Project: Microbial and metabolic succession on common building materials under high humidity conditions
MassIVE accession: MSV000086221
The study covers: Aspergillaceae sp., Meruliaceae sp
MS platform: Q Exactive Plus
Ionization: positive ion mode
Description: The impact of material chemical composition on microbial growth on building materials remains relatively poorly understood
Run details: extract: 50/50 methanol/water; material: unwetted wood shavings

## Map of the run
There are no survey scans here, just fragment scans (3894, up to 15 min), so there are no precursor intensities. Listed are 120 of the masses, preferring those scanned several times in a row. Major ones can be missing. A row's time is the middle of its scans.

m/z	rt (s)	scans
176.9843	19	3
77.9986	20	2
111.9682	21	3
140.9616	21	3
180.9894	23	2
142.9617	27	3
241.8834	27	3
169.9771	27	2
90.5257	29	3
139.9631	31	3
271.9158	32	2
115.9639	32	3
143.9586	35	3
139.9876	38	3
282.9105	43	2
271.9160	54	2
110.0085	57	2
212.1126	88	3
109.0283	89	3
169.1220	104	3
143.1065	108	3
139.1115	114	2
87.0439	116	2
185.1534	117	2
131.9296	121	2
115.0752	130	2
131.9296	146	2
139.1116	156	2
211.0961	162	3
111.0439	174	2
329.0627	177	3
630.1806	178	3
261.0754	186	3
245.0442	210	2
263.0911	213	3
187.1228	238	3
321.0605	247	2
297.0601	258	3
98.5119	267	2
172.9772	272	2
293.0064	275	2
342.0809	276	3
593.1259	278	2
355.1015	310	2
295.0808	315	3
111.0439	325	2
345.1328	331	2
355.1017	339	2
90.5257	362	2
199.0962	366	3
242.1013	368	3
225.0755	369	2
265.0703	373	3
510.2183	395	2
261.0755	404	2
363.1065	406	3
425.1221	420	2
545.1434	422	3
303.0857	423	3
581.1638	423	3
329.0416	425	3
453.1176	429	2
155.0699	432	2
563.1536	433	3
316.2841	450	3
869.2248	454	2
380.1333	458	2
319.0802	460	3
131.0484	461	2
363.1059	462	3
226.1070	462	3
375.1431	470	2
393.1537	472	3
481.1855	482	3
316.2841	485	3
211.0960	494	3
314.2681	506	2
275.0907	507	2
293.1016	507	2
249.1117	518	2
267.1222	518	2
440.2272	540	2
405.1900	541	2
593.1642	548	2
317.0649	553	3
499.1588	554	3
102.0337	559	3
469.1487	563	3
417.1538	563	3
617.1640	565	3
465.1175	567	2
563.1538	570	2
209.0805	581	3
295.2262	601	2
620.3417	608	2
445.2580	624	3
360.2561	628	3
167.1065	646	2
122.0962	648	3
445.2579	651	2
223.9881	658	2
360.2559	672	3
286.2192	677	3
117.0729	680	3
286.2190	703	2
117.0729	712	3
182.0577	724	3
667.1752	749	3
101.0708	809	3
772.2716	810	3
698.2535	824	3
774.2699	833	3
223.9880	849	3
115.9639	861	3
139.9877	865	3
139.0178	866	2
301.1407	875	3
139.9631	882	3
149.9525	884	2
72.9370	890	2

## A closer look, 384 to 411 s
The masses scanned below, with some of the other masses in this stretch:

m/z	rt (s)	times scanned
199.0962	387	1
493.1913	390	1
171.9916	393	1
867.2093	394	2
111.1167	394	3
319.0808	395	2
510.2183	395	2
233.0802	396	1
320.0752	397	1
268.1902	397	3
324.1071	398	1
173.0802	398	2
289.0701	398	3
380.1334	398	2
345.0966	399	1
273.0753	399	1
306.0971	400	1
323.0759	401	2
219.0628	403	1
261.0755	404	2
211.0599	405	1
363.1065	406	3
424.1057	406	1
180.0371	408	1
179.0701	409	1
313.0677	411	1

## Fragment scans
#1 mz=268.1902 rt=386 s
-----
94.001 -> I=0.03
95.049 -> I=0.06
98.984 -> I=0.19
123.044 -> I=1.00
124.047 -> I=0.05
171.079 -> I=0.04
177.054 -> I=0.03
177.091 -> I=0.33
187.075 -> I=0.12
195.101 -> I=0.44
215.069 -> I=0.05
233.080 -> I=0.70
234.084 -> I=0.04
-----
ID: Composition C15H26NO3+; not identified further. Confidence 0.96.
Fragment ions:
195.101 C11H15O3+ loss of C4H11N
123.044 C7H7O2+
95.049 C6H7O+

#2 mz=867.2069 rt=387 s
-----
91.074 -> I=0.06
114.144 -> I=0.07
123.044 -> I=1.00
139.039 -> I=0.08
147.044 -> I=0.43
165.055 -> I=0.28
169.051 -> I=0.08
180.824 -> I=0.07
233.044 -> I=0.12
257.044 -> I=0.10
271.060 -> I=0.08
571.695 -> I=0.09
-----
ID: By mass alone: 139.039 C7H7O3+, 123.044 C7H7O2+. Formula: undetermined. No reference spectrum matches.

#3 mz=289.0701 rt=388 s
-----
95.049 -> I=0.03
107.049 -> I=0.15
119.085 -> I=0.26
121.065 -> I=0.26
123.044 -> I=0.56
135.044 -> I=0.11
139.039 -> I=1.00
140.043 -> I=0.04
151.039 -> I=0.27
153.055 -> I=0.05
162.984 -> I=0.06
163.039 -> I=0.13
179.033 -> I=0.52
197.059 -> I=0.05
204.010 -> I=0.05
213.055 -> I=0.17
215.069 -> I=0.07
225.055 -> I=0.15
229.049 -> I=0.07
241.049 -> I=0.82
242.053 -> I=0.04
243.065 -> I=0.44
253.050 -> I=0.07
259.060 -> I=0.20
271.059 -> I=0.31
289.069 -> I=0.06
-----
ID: Likely formula C15H12O6 ([M+H]+, ion C15H13O6+). Confidence 0.95.
Fragment ions:
289.069 C15H13O6+ (precursor)
271.059 C15H11O5+ loss of H2O
259.060 C14H11O5+ loss of CH2O
253.050 C15H9O4+ loss of 2 H2O
243.065 C14H11O4+ loss of CH2O2
241.049 C14H9O4+ loss of CH4O2
229.049 C13H9O4+ loss of C2H4O2
225.055 C14H9O3+ loss of CH2O2 + H2O
215.069 C13H11O3+ loss of C2H2O3
213.055 C13H9O3+ loss of C2H4O3
197.059 C13H9O2+ loss of C2H4O4
179.033 C9H7O4+
163.039 C9H7O3+
153.055 C8H9O3+
151.039 C8H7O3+
139.039 C7H7O3+
135.044 C8H7O2+
123.044 C7H7O2+
121.065 C8H9O+
107.049 C7H7O+

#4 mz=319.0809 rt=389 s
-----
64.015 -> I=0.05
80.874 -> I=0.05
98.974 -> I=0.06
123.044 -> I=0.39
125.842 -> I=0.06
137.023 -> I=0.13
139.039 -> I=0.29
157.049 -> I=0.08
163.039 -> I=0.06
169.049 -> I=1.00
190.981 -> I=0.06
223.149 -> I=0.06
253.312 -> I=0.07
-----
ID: Likely formula C16H14O7 ([M+H]+, ion C16H15O7+). Confidence 0.90.
Fragment ions:
169.049 C8H9O4+
163.039 C9H7O3+
157.049 C7H9O4+
139.039 C7H7O3+
137.023 C7H5O3+
123.044 C7H7O2+

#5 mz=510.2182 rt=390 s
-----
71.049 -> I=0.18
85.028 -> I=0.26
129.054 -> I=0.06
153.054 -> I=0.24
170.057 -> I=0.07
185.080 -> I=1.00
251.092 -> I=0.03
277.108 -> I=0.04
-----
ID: Tentatively COc1cc(OC2OC(CO)C(O)C(O)C2OC2OC(C)C(O)C(O)C2O)cc(OC)c1OC or a related isomer (C21H32O13, [M+NH4]+). Confidence 0.52.
Fragment ions:
277.108 C15H17O5+
185.080 C9H13O4+
153.054 C8H9O3+
129.054 C6H9O3+
85.028 C4H5O2+
71.049 C4H7O+

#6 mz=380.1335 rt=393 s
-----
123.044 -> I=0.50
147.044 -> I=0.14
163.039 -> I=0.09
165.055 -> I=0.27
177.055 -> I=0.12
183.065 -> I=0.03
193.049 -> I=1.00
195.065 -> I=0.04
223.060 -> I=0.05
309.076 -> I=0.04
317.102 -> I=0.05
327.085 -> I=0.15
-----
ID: Tentative composition C18H22NO8+. Another ion of the same compound would help confirm this. Confidence 0.88.
Fragment ions:
327.085 C18H15O6+ loss of 2 H2O + NH3
317.102 C17H17O6+ loss of CH5NO2
223.060 C11H11O5+
195.065 C10H11O4+
193.049 C10H9O4+
177.055 C10H9O3+
165.055 C9H9O3+
163.039 C9H7O3+
147.044 C9H7O2+
123.044 C7H7O2+

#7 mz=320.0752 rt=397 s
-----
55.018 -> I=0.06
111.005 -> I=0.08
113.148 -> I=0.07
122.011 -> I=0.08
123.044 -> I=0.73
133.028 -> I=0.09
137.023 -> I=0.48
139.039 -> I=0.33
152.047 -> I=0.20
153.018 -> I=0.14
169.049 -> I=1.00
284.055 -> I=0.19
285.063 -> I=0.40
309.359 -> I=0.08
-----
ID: Neutral losses: 2 H2O to 284.055. Tentative formulas, best first: C15H14NO7+ 0.67. Under C15H14NO7+: assigned ions: 284.055 C15H10NO5+, 169.049 C8H9O4+, 153.018 C7H5O4+, 139.039 C7H7O3+, 137.023 C7H5O3+, 133.028 C8H5O2+, 123.044 C7H7O2+, 55.018 C3H3O+. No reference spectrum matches.

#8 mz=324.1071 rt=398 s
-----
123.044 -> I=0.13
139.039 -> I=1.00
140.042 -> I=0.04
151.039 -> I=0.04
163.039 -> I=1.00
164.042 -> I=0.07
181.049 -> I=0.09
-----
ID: Composition C15H18NO7+; not identified further. Confidence 1.00.
Fragment ions:
181.049 C9H9O4+
163.039 C9H7O3+
139.039 C7H7O3+
123.044 C7H7O2+

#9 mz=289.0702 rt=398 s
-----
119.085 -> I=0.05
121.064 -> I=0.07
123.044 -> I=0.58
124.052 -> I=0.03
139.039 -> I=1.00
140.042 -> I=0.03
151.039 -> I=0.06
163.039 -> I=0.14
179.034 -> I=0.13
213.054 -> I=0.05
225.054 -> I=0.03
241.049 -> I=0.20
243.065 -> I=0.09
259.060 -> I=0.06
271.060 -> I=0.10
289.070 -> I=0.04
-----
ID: Likely formula C15H12O6 ([M+H]+, ion C15H13O6+). Confidence 0.96.
Fragment ions:
289.070 C15H13O6+ (precursor)
271.060 C15H11O5+ loss of H2O
259.060 C14H11O5+ loss of CH2O
243.065 C14H11O4+ loss of CH2O2
241.049 C14H9O4+ loss of CH4O2
213.054 C13H9O3+ loss of C2H4O3
179.034 C9H7O4+
163.039 C9H7O3+
151.039 C8H7O3+
139.039 C7H7O3+
123.044 C7H7O2+
121.064 C8H9O+

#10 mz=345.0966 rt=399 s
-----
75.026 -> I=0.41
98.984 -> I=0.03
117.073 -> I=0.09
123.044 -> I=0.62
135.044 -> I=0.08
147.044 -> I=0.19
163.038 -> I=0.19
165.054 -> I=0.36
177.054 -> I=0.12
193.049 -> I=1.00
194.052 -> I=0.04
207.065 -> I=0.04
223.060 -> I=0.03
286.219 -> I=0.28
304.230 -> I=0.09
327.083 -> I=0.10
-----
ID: Likely formula C18H16O7 ([M+H]+, ion C18H17O7+). Confidence 0.85.
Fragment ions:
207.065 C11H11O4+
193.049 C10H9O4+
177.054 C10H9O3+
165.054 C9H9O3+
163.038 C9H7O3+
147.044 C9H7O2+
135.044 C8H7O2+
123.044 C7H7O2+

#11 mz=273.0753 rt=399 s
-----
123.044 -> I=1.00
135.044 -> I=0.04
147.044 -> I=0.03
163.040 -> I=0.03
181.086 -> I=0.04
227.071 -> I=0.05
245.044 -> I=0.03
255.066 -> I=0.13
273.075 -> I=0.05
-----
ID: Likely formula C15H12O5 ([M+H]+, ion C15H13O5+). Confidence 0.85.
Fragment ions:
273.075 C15H13O5+ (precursor)
255.066 C15H11O4+ loss of H2O
227.071 C14H11O3+ loss of CH2O2
135.044 C8H7O2+
123.044 C7H7O2+

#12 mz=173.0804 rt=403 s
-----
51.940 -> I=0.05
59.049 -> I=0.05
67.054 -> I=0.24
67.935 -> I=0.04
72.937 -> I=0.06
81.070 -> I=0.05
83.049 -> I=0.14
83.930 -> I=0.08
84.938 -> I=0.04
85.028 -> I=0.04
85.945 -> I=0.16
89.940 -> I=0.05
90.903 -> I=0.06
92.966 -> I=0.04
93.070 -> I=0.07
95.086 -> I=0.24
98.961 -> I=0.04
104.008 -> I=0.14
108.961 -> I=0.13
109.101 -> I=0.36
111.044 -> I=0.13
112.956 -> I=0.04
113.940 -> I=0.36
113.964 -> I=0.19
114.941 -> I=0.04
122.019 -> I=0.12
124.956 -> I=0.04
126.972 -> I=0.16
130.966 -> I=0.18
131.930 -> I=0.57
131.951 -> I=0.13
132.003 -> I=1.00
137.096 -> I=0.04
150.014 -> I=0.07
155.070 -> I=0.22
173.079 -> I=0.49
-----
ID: Tentative composition C8H13O4+. May be an in-source fragment. Much of the strong signal is not assigned to this ion.

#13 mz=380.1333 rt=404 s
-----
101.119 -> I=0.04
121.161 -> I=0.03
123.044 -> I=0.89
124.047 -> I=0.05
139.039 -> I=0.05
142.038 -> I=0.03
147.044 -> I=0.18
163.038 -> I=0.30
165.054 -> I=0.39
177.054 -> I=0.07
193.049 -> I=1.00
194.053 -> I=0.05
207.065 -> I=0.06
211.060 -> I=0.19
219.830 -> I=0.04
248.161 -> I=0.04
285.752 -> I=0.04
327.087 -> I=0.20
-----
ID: Likely formula C18H18O8 ([M+NH4]+, ion C18H22NO8+). Confidence 0.98. Likely class: Flavonoids.
Fragment ions:
327.087 C18H15O6+ loss of 2 H2O + NH3
211.060 C10H11O5+
207.065 C11H11O4+
193.049 C10H9O4+
177.054 C10H9O3+
165.054 C9H9O3+
163.038 C9H7O3+
147.044 C9H7O2+
139.039 C7H7O3+
123.044 C7H7O2+

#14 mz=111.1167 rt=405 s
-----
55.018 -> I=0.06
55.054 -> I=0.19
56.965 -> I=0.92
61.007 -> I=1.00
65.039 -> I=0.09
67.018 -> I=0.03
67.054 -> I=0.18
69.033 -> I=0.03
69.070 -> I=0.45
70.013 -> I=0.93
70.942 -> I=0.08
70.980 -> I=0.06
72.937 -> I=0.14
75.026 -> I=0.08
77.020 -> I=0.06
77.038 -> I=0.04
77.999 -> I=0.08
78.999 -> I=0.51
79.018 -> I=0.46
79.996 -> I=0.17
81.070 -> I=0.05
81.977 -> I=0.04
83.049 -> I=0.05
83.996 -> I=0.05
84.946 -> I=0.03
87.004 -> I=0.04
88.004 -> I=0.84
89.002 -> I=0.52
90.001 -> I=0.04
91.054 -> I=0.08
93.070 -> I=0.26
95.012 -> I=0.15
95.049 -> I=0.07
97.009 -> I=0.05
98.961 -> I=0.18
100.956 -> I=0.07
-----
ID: Composition C8H15+; not identified further. A better scan would help confirm this. Much of the strong signal is not assigned to this ion.

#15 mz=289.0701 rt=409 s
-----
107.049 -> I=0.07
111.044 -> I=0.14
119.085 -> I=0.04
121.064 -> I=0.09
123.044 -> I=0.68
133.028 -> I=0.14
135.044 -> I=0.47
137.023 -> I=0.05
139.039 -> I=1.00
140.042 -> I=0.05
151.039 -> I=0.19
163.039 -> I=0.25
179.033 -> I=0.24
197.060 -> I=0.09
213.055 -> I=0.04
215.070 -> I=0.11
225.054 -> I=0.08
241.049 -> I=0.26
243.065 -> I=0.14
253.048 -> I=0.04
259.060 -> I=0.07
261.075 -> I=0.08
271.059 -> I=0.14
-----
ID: Likely formula C15H12O6 ([M+H]+, ion C15H13O6+). Confidence 0.96.
Fragment ions:
271.059 C15H11O5+ loss of H2O
261.075 C14H13O5+ loss of CO
259.060 C14H11O5+ loss of CH2O
253.048 C15H9O4+ loss of 2 H2O
243.065 C14H11O4+ loss of CH2O2
241.049 C14H9O4+ loss of CH4O2
225.054 C14H9O3+ loss of CH2O2 + H2O
215.070 C13H11O3+ loss of C2H2O3
197.060 C13H9O2+ loss of C2H4O4
179.033 C9H7O4+
163.039 C9H7O3+
151.039 C8H7O3+
139.039 C7H7O3+
137.023 C7H5O3+
135.044 C8H7O2+
133.028 C8H5O2+
123.044 C7H7O2+
121.064 C8H9O+
111.044 C6H7O2+
107.049 C7H7O+

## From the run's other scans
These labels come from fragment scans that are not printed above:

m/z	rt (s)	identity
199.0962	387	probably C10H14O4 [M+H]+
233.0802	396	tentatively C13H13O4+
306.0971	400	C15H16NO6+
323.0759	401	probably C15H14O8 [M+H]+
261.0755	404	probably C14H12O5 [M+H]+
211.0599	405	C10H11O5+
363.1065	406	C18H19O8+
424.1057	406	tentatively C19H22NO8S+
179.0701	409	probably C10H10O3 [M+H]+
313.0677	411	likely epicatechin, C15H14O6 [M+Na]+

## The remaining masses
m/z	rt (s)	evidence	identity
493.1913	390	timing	probably [M+H]+ of the molecule that gives 510.2183 (C21H32O13)
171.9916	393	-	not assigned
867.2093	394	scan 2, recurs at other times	not assigned (perhaps background, or a peak's tail)
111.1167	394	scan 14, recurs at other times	probably C8H15+ (the spectrum may be mixed) (perhaps background, or a peak's tail)
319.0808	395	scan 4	probably C16H14O7 [M+H]+
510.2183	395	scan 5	tentatively COc1cc(OC2OC(CO)C(O)C(O)C2OC2OC(C)C(O)C(O)C2O)cc(OC)c1OC or an isomer, C21H32O13 [M+NH4]+
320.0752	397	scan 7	not assigned
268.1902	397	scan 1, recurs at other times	C15H26NO3+ (perhaps background, or a peak's tail)
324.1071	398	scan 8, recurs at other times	C15H18NO7+ (perhaps background, or a peak's tail)
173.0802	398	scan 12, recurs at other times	tentatively C8H13O4+ (the spectrum may be mixed) (perhaps background, or a peak's tail)
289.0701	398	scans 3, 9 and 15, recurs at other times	probably C15H12O6 [M+H]+ (perhaps background, or a peak's tail)
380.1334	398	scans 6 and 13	probably C18H18O8 [M+NH4]+
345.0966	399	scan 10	probably C18H16O7 [M+H]+
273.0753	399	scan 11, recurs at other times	probably C15H12O5 [M+H]+ (perhaps background, or a peak's tail)
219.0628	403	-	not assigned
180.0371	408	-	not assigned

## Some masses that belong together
- At 395 s, 2 masses probably come from one molecule, tentatively COc1cc(OC2OC(CO)C(O)C(O)C2OC2OC(C)C(O)C(O)C2O)cc(OC)c1OC or an isomer (C21H32O13): 510.2183 [M+NH4]+ and 493.1913 [M+H]+.